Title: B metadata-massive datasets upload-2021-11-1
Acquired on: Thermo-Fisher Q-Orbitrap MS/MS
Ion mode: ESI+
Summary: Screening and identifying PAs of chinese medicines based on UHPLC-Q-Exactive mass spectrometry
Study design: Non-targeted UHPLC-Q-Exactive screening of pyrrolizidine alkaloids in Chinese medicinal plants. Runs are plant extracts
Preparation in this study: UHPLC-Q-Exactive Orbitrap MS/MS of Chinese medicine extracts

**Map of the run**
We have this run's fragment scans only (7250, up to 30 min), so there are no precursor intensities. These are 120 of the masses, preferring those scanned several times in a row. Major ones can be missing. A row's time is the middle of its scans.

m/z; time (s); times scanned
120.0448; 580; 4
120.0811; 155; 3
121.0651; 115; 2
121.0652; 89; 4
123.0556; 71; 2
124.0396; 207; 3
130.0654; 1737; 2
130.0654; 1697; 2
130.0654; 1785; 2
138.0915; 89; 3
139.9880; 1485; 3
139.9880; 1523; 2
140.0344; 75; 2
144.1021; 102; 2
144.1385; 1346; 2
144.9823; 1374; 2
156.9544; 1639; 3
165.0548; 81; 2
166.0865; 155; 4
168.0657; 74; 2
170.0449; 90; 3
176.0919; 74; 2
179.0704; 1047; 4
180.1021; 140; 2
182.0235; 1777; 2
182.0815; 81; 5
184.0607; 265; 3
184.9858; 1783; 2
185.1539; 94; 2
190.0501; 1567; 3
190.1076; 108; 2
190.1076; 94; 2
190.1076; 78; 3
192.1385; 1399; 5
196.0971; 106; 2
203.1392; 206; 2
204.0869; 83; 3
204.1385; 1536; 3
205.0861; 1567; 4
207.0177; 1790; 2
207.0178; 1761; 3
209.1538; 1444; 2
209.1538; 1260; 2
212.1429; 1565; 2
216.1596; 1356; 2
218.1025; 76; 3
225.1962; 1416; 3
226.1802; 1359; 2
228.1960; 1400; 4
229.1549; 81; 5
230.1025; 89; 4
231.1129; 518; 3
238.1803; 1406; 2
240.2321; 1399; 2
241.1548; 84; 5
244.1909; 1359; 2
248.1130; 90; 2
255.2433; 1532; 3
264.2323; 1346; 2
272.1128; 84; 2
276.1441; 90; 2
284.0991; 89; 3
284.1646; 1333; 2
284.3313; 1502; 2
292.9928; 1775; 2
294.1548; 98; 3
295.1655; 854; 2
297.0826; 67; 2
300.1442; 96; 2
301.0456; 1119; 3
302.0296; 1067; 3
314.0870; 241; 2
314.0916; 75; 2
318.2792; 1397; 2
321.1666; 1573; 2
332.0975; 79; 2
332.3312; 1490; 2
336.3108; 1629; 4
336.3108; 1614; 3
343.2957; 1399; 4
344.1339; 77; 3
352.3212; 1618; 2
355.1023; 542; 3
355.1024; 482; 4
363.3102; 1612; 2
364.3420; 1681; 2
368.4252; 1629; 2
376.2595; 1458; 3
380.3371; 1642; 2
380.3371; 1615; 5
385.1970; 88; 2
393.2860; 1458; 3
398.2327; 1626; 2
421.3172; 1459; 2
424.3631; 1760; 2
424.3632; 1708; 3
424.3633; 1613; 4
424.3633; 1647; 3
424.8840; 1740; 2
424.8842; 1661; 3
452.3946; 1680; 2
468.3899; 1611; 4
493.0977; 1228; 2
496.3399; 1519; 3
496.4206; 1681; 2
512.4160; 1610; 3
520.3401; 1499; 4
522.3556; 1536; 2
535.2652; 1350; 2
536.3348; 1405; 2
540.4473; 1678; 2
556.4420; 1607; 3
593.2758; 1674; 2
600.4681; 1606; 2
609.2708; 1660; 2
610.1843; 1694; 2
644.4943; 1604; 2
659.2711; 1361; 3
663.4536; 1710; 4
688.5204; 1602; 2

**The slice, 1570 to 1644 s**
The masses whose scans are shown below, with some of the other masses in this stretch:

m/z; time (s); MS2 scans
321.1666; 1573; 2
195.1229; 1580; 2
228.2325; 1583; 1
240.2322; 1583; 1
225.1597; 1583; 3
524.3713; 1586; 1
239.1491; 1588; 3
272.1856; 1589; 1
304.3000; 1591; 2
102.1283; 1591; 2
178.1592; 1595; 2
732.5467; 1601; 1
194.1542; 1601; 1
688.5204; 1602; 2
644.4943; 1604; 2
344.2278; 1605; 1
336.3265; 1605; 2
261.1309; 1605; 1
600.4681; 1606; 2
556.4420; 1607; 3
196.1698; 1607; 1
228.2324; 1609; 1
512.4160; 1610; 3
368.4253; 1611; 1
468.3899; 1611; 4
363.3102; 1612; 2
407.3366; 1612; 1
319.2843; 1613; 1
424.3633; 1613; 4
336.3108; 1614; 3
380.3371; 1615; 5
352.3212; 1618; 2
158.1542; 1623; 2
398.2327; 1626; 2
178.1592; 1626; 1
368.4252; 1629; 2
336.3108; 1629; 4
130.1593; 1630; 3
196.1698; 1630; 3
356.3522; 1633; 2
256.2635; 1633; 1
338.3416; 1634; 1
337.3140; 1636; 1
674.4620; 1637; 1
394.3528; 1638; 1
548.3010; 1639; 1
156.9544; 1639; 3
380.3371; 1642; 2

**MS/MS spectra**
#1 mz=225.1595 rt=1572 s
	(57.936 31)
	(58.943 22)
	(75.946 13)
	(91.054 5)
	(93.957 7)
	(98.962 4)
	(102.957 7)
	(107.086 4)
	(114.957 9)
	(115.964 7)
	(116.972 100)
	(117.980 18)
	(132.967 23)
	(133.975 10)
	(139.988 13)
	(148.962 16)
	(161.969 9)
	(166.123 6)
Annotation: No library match. Formula: undetermined. Low-mass fragments fit 166.123 C10H16NO+, 91.054 C7H7+.

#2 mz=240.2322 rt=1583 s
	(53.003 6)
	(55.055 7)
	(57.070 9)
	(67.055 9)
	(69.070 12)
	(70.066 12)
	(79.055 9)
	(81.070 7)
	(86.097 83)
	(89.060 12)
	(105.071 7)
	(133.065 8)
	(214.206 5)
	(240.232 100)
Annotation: The ion is C15H30NO+.
Peaks: 53.003: C3HO+; 55.055: C4H7+; 57.070: C4H9+; 67.055: C5H7+; 69.070: C5H9+; 70.066: C4H8N+; 79.055: C6H7+; 81.070: C6H9+; 86.097: C5H12N+; 105.071: C8H9+; 240.232: precursor

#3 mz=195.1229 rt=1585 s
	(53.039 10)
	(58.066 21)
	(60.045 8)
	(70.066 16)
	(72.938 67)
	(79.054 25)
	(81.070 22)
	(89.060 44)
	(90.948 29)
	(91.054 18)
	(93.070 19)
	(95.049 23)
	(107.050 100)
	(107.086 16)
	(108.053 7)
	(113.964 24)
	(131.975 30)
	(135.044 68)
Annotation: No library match. Formula: undetermined. Low-mass fragments fit 70.066 C4H8N+, 60.045 C2H6NO+, 58.066 C3H8N+.

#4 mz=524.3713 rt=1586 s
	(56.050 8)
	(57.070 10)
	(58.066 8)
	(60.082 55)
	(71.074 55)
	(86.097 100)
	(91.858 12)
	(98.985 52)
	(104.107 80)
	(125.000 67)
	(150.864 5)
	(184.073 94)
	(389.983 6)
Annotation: Fragments are those of a lysophosphatidylcholine. Mass fits LPC 18:0, C26H54NO7P, as [M+H]+.
Peaks: 56.050: C3H6N+; 57.070: C4H9+; 58.066: C3H8N+; 60.082: C3H10N+; 86.097: C5H12N+; 98.985: H4O4P+; 104.107: C5H14NO+; 125.000: C2H6O4P+; 184.073: C5H15NO4P+

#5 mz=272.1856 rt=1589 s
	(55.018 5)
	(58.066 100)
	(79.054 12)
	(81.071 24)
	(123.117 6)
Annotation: C14H26NO4+; most likely C14H25NO4 as [M+H]+. No structure assigned. Likely class: Fatty Acyls.
Chance of each structure for C14H25NO4 [M+H]+: COC(=O)CCC(=O)OC1CC(C)(C)NC(C)(C)C1 (25%); CC1(C)CC(OC(=O)CCCC(=O)O)CC(C)(C)N1 (23%); CC(CC(=O)OC1CC(C)(C)NC(C)(C)C1)C(=O)O (4%); something else (48%)
Peaks: 55.018: C3H3O+; 58.066: C3H8N+; 79.054: C6H7+; 81.071: C6H9+; 123.117: C9H15+

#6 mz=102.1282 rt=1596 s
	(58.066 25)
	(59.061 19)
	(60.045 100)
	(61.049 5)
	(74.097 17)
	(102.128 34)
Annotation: The ion is C6H16N+. Much of the strong signal is not assigned to this ion.

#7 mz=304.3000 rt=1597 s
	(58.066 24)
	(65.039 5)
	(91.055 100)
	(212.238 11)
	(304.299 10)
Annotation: Likely Benzododecinium, CCCCCCCCCCCC[N+](C)(C)Cc1ccccc1 or a close isomer (C21H38N, [M]+).
Peaks: 58.066: C3H8N+; 65.039: C5H5+; 91.055: C7H7+; 212.238: C14H30N+; 304.299: precursor

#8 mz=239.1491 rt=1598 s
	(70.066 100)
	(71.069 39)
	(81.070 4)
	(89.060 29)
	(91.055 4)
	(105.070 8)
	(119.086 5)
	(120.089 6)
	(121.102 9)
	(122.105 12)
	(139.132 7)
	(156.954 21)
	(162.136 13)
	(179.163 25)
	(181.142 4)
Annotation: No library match. Formula: undetermined. Low-mass fragments fit 119.086 C9H11+, 89.060 C4H9O2+.

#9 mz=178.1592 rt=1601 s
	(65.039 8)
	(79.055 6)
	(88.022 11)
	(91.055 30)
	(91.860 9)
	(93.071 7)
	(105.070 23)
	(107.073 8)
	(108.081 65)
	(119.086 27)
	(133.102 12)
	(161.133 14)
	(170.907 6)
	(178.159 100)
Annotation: The ion is C12H20N+.
Peaks: 65.039: C5H5+; 79.055: C6H7+; 91.055: C7H7+; 93.071: C7H9+; 105.070: C8H9+; 108.081: C7H10N+; 119.086: C9H11+; 133.102: C10H13+; 161.133: C12H17+; 178.159: precursor

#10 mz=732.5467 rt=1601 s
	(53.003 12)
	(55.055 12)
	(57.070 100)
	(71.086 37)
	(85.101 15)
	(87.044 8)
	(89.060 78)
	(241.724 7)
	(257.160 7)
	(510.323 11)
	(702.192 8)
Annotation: Tentatively CCCCCCCCCCCCOCCOCCOCCOCCOCCOCCOCCOCCOCCOCCOCCOCCO or a related isomer (C36H74O13, [M+NH4]+).
Peaks: 53.003: C3HO+; 55.055: C4H7+; 57.070: C4H9+; 71.086: C5H11+; 85.101: C6H13+; 87.044: C4H7O2+; 89.060: C4H9O2+

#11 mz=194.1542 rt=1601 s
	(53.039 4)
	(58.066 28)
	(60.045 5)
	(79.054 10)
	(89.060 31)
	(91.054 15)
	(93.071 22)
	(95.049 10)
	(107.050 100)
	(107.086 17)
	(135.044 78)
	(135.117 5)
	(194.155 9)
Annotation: The ion is C12H20NO+.
Peaks: 53.039: C4H5+; 58.066: C3H8N+; 60.045: C2H6NO+; 79.054: C6H7+; 91.054: C7H7+; 93.071: C7H9+; 95.049: C6H7O+; 107.050: C7H7O+; 107.086: C8H11+; 135.117: C10H15+; 194.155: precursor

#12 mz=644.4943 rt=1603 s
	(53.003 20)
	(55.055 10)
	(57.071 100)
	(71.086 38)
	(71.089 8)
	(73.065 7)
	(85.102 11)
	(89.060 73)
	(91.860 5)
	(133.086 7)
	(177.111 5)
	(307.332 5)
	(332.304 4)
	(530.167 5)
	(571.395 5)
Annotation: C32H70NO11+; most likely C32H66O11 as [M+NH4]+. No structure assigned. Likely class: Organooxygen compounds.
Chance of each structure for C32H66O11 [M+NH4]+: CCCCCCCCCCCCOCCOCCOCCOCCOCCOCCOCCOCCOCCOCCO (50%); CCCCCCCCCCOCCOCCOCCOCCOCCOCCOCCOCCOCCOCCOCC (7%); CCCCCCCCOCCOCCOCCOCCOCCOCCOCCOCCOCCOCCOCCCC (4%); something else (39%)
Peaks: 53.003: C3HO+; 55.055: C4H7+; 57.071: C4H9+; 71.086: C5H11+; 73.065: C4H9O+; 85.102: C6H13+; 89.060: C4H9O2+; 133.086: C6H13O3+

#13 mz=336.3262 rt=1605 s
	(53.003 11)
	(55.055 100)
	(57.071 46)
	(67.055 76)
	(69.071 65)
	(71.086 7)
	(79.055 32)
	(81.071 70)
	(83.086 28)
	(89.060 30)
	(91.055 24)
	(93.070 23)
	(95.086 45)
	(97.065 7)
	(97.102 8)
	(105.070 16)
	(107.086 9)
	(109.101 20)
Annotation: The ion is C22H42NO+.
Peaks: 53.003: C3HO+; 55.055: C4H7+; 57.071: C4H9+; 67.055: C5H7+; 69.071: C5H9+; 71.086: C5H11+; 79.055: C6H7+; 81.071: C6H9+; 83.086: C6H11+; 91.055: C7H7+; 93.070: C7H9+; 95.086: C7H11+; 97.065: C6H9O+; 97.102: C7H13+; 105.070: C8H9+; 107.086: C8H11+; 109.101: C8H13+

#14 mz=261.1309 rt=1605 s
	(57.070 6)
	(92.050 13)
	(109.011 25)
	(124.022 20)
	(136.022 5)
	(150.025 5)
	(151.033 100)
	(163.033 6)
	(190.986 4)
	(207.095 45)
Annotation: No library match. Formula: undetermined. Low-mass fragments fit 92.050 C6H6N+, 57.070 C4H9+.

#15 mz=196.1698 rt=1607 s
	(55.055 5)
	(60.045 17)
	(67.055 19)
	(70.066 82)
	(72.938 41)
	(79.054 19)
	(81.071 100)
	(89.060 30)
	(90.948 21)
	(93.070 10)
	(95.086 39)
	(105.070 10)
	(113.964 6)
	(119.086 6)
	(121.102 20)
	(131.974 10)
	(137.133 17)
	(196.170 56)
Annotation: The ion is C12H22NO+.
Chance of each structure for C12H21NO [M+H]+: N-[(2E)-3,7-dimethylocta-2,6-dienyl]acetamide, CC(=O)NCC=C(C)CCC=C(C)C (7%); N-(2,3,3-trimethyl-2-bicyclo[2.2.1]heptanyl)acetamide, CC(=O)NC1(C)C2CCC(C2)C1(C)C (5%); something else (88%)
Peaks: 55.055: C4H7+; 60.045: C2H6NO+; 67.055: C5H7+; 70.066: C4H8N+; 79.054: C6H7+; 81.071: C6H9+; 93.070: C7H9+; 95.086: C7H11+; 105.070: C8H9+; 119.086: C9H11+; 121.102: C9H13+; 137.133: C10H17+; 196.170: precursor

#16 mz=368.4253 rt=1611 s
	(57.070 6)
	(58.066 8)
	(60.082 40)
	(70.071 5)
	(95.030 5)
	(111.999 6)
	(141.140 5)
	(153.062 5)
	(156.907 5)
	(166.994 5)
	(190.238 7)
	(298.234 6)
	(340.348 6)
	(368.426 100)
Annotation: Tentative composition C25H54N+.

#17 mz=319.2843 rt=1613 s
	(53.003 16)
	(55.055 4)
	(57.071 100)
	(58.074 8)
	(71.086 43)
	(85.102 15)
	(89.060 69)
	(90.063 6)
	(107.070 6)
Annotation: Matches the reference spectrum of Triethylene Glycol Monododecyl Ether. Formula C18H38O4, ion [M+H]+, structure CCCCCCCCCCCCOCCOCCOCCO. Chain isomers are possible.
Peaks: 57.071: C4H9+; 71.086: C5H11+; 85.102: C6H13+

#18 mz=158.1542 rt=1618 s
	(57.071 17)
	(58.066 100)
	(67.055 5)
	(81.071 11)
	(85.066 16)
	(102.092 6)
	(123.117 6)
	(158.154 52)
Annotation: [M+H]+ of C9H19NO, probably 2,2,6,6-Tetramethyl-4-piperidinol, CC1(C)CC(O)CC(C)(C)N1.
Chance of each structure for C9H19NO [M+H]+: 2,2,6,6-Tetramethyl-4-piperidinol, CC1(C)CC(O)CC(C)(C)N1 (76%); something else (24%)
Peaks: 57.071: C4H9+; 58.066: C3H8N+; 67.055: C5H7+; 81.071: C6H9+; 85.066: C5H9O+; 102.092: C5H12NO+; 123.117: C9H15+; 158.154: precursor

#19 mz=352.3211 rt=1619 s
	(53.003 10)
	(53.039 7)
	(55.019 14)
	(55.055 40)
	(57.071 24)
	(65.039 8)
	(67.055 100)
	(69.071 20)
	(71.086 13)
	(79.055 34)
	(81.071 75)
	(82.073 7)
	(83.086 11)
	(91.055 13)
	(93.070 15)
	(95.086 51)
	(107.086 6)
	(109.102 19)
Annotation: The ion is C22H42NO2+.
Peaks: 53.003: C3HO+; 53.039: C4H5+; 55.019: C3H3O+; 55.055: C4H7+; 57.071: C4H9+; 65.039: C5H5+; 67.055: C5H7+; 69.071: C5H9+; 71.086: C5H11+; 79.055: C6H7+; 81.071: C6H9+; 83.086: C6H11+; 91.055: C7H7+; 93.070: C7H9+; 95.086: C7H11+; 107.086: C8H11+; 109.102: C8H13+

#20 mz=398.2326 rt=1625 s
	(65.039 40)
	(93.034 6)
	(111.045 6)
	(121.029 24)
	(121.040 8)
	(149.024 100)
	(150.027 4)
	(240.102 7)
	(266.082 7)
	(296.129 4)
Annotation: Putatively Diethylamino hydroxybenzoyl hexyl benzoate (C24H31NO4, [M+H]+): CCCCCCOC(=O)c1ccccc1C(=O)c1ccc(N(CC)CC)cc1O.
Peaks: 65.039: C5H5+; 93.034: C6H5O+; 111.045: C6H7O2+; 121.029: C7H5O2+; 149.024: C8H5O3+; 240.102: C15H14NO2+; 296.129: C18H18NO3+

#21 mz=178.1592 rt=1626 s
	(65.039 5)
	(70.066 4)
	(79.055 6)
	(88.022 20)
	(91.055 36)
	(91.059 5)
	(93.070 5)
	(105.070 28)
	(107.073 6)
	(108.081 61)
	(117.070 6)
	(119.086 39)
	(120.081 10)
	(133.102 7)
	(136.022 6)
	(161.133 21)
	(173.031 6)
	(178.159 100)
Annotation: C12H20N+; most likely C12H19N as [M+H]+. No structure assigned.
Peaks: 65.039: C5H5+; 70.066: C4H8N+; 79.055: C6H7+; 91.055: C7H7+; 93.070: C7H9+; 105.070: C8H9+; 108.081: C7H10N+; 119.086: C9H11+; 120.081: C8H10N+; 133.102: C10H13+; 161.133: C12H17+; 178.159: precursor

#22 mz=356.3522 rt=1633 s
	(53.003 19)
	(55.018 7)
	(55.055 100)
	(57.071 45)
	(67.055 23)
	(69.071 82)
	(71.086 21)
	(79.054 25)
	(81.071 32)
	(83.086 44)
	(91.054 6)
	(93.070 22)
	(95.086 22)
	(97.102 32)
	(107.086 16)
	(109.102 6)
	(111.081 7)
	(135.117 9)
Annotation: The ion is C22H46NO2+.
Peaks: 53.003: C3HO+; 55.018: C3H3O+; 55.055: C4H7+; 57.071: C4H9+; 67.055: C5H7+; 69.071: C5H9+; 71.086: C5H11+; 79.054: C6H7+; 81.071: C6H9+; 83.086: C6H11+; 91.054: C7H7+; 93.070: C7H9+; 95.086: C7H11+; 97.102: C7H13+; 107.086: C8H11+; 109.102: C8H13+; 111.081: C7H11O+; 135.117: C10H15+

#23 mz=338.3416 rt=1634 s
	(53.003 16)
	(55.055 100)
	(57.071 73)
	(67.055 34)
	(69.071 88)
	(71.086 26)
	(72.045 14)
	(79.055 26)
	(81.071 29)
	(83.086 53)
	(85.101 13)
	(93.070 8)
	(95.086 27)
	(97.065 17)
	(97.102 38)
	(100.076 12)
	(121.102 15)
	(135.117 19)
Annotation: C22H44NO+; most likely C22H43NO as [M+H]+. No structure assigned.
Peaks: 53.003: C3HO+; 55.055: C4H7+; 57.071: C4H9+; 67.055: C5H7+; 69.071: C5H9+; 71.086: C5H11+; 72.045: C3H6NO+; 79.055: C6H7+; 81.071: C6H9+; 83.086: C6H11+; 85.101: C6H13+; 93.070: C7H9+; 95.086: C7H11+; 97.065: C6H9O+; 97.102: C7H13+; 100.076: C5H10NO+; 121.102: C9H13+; 135.117: C10H15+

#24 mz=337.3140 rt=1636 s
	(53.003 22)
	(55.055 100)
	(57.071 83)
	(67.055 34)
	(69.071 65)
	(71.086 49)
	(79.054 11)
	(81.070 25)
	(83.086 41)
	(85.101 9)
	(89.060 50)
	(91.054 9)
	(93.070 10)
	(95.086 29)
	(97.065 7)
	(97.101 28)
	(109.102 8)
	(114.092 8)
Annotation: Likely Triethylene Glycol Monododecyl Ether, CCCCCCCCCCCCOCCOCCOCCO or a close isomer (C18H38O4, [M+NH4]+). What was isolated is the M+1 isotope of that ion.

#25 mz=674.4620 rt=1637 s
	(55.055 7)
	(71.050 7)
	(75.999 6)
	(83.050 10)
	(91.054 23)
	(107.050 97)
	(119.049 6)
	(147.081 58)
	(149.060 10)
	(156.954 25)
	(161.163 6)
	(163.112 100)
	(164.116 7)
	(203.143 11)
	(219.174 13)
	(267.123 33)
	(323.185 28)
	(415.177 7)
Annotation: Tentatively CC(C)(C)c1cc(CCC(=O)OCC(CO)(CO)COC(=O)CCc2cc(C(C)(C)C)c(O)c(C(C)(C)C)c2)cc(C(C)(C)C)c1O (C39H60O8, [M+NH4]+). Likely class: Benzene and substituted derivatives.
Chance of each structure for C39H60O8 [M+NH4]+: CC(C)(C)c1cc(CCC(=O)OCC(CO)(CO)COC(=O)CCc2cc(C(C)(C)C)c(O)c(C(C)(C)C)c2)cc(C(C)(C)C)c1O (58%); CC(C)(C)c1cc(CCC(=O)OCC(C)(COC(=O)CCc2cc(C(C)(C)C)c(O)c(C(C)(C)C)c2)C(O)O)cc(C(C)(C)C)c1O (3%); something else (39%)
Peaks: 55.055: C4H7+; 71.050: C4H7O+; 83.050: C5H7O+; 91.054: C7H7+; 107.050: C7H7O+; 119.049: C8H7O+; 147.081: C10H11O+; 149.060: C9H9O2+; 163.112: C11H15O+; 203.143: C14H19O+; 219.174: C15H23O+; 267.123: C14H19O5+; 323.185: C18H27O5+

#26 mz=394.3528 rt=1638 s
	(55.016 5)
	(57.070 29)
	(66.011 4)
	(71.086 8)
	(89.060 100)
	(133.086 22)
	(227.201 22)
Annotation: C21H48NO5+; most likely C21H44O5 as [M+NH4]+. No structure assigned.
Chance of each structure for C21H44O5 [M+NH4]+: 2-[2-[2-(2-tridecoxyethoxy)ethoxy]ethoxy]ethanol, CCCCCCCCCCCCCOCCOCCOCCOCCO (48%); something else (52%)
Peaks: 57.070: C4H9+; 71.086: C5H11+

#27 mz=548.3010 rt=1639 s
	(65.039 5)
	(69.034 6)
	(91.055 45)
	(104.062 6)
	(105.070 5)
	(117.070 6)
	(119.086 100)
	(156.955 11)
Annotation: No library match. Candidate ion formulas, none certain: C33H42NO6+ 0.63. Assuming C33H42NO6+: fragments: 119.086 C9H11+, 117.070 C9H9+, 105.070 C8H9+, 91.055 C7H7+, 69.034 C4H5O+, 65.039 C5H5+.

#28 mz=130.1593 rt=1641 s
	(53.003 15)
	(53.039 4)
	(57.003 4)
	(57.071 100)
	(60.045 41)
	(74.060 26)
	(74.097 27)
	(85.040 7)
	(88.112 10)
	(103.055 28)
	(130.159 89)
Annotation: The ion is C8H20N+.
Peaks: 57.071: C4H9+; 74.097: C4H12N+; 88.112: C5H14N+; 130.159: precursor

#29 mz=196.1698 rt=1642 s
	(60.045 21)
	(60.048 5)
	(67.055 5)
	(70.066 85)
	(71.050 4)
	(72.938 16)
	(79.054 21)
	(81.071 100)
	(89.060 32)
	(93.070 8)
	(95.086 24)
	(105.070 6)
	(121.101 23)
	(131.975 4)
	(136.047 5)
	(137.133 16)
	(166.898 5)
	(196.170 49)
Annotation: The ion is C12H22NO+.
Chance of each structure for C12H21NO [M+H]+: N-[(2E)-3,7-dimethylocta-2,6-dienyl]acetamide, CC(=O)NCC=C(C)CCC=C(C)C (7%); N-(2,3,3-trimethyl-2-bicyclo[2.2.1]heptanyl)acetamide, CC(=O)NC1(C)C2CCC(C2)C1(C)C (5%); something else (88%)
Peaks: 60.045: C2H6NO+; 67.055: C5H7+; 70.066: C4H8N+; 71.050: C4H7O+; 79.054: C6H7+; 81.071: C6H9+; 93.070: C7H9+; 95.086: C7H11+; 105.070: C8H9+; 121.101: C9H13+; 137.133: C10H17+; 196.170: precursor

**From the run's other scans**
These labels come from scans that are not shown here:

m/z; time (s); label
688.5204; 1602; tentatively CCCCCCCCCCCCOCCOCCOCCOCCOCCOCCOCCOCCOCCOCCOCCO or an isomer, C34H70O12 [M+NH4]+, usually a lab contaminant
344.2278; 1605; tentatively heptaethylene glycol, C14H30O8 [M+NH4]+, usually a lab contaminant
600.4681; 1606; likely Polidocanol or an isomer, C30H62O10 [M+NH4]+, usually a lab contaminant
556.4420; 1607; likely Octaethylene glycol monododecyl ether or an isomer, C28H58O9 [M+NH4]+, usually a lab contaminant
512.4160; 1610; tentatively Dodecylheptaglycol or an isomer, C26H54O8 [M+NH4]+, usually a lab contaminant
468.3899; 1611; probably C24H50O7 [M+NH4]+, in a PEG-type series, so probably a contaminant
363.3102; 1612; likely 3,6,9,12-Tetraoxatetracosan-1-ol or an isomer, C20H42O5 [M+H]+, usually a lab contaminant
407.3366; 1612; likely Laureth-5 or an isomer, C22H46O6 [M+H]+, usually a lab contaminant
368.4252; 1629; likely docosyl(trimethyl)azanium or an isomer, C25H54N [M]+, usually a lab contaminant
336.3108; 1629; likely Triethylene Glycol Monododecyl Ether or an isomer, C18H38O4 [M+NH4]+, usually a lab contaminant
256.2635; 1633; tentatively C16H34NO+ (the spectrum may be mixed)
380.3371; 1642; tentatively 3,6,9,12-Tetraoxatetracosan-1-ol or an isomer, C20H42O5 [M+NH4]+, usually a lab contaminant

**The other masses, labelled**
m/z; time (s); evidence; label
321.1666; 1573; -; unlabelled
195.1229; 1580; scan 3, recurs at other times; unlabelled (perhaps background, or a peak's tail)
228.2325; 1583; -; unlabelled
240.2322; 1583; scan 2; C15H30NO+
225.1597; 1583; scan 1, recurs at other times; unlabelled (perhaps background, or a peak's tail)
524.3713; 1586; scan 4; LPC 18:0, C26H54NO7P [M+H]+
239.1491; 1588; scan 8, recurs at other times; unlabelled (perhaps background, or a peak's tail)
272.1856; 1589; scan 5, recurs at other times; probably C14H25NO4 [M+H]+ (perhaps background, or a peak's tail)
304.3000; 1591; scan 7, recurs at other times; likely Benzododecinium or an isomer, C21H38N [M]+, usually a lab contaminant (perhaps background, or a peak's tail)
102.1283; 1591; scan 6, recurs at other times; probably C6H16N+ (the spectrum may be mixed) (perhaps background, or a peak's tail)
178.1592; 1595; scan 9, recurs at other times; C12H20N+ (perhaps background, or a peak's tail)
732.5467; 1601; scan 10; tentatively CCCCCCCCCCCCOCCOCCOCCOCCOCCOCCOCCOCCOCCOCCOCCOCCO or an isomer, C36H74O13 [M+NH4]+, usually a lab contaminant
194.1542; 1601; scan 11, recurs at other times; C12H20NO+ (perhaps background, or a peak's tail)
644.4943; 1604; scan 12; probably C32H66O11 [M+NH4]+, in a PEG-type series, so probably a contaminant
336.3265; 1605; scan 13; C22H42NO+
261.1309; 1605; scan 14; unlabelled
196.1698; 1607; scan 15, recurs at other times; C12H22NO+ (perhaps background, or a peak's tail)
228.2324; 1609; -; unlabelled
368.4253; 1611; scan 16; tentatively C25H54N+
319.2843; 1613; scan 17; putatively Triethylene Glycol Monododecyl Ether or an isomer, C18H38O4 [M+H]+, usually a lab contaminant
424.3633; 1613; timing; probably [M+NH4]+ of the molecule that gives 407.3366 (likely Laureth-5 or an isomer), usually a lab contaminant
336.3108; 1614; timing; probably [M+NH4]+ of the molecule that gives 319.2843 (putatively Triethylene Glycol Monododecyl Ether or an isomer), usually a lab contaminant
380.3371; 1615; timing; probably [M+NH4]+ of the molecule that gives 363.3102 (likely 3,6,9,12-Tetraoxatetracosan-1-ol or an isomer), usually a lab contaminant
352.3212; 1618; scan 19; C22H42NO2+
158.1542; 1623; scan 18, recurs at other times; likely 2,2,6,6-Tetramethyl-4-piperidinol, C9H19NO [M+H]+, usually a lab contaminant (perhaps background, or a peak's tail)
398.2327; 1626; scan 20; putatively Diethylamino hydroxybenzoyl hexyl benzoate, C24H31NO4 [M+H]+
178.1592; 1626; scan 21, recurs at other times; probably C12H19N [M+H]+ (perhaps background, or a peak's tail)
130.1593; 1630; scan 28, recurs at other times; C8H20N+ (perhaps background, or a peak's tail)
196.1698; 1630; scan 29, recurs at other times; C12H22NO+ (perhaps background, or a peak's tail)
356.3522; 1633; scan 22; C22H46NO2+
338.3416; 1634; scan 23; probably C22H43NO [M+H]+
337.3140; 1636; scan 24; perhaps an isotope peak of C18H42NO4+
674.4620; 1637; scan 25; tentatively CC(C)(C)c1cc(CCC(=O)OCC(CO)(CO)COC(=O)CCc2cc(C(C)(C)C)c(O)c(C(C)(C)C)c2)cc(C(C)(C)C)c1O, C39H60O8 [M+NH4]+, usually a lab contaminant
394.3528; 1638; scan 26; probably C21H44O5 [M+NH4]+
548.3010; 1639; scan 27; unlabelled
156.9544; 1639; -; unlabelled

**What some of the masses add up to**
- At 1612 s, 2 masses probably come from one molecule, likely 3,6,9,12-Tetraoxatetracosan-1-ol or an isomer (C20H42O5), usually a lab contaminant: 363.3102 [M+H]+ and 380.3371 [M+NH4]+.
- At 1612 s, 2 masses probably come from one molecule, likely Laureth-5 or an isomer (C22H46O6), usually a lab contaminant: 407.3366 [M+H]+ and 424.3633 [M+NH4]+.
- At 1613 s, 2 masses probably come from one molecule, putatively Triethylene Glycol Monododecyl Ether or an isomer (C18H38O4), usually a lab contaminant: 319.2843 [M+H]+ and 336.3108 [M+NH4]+.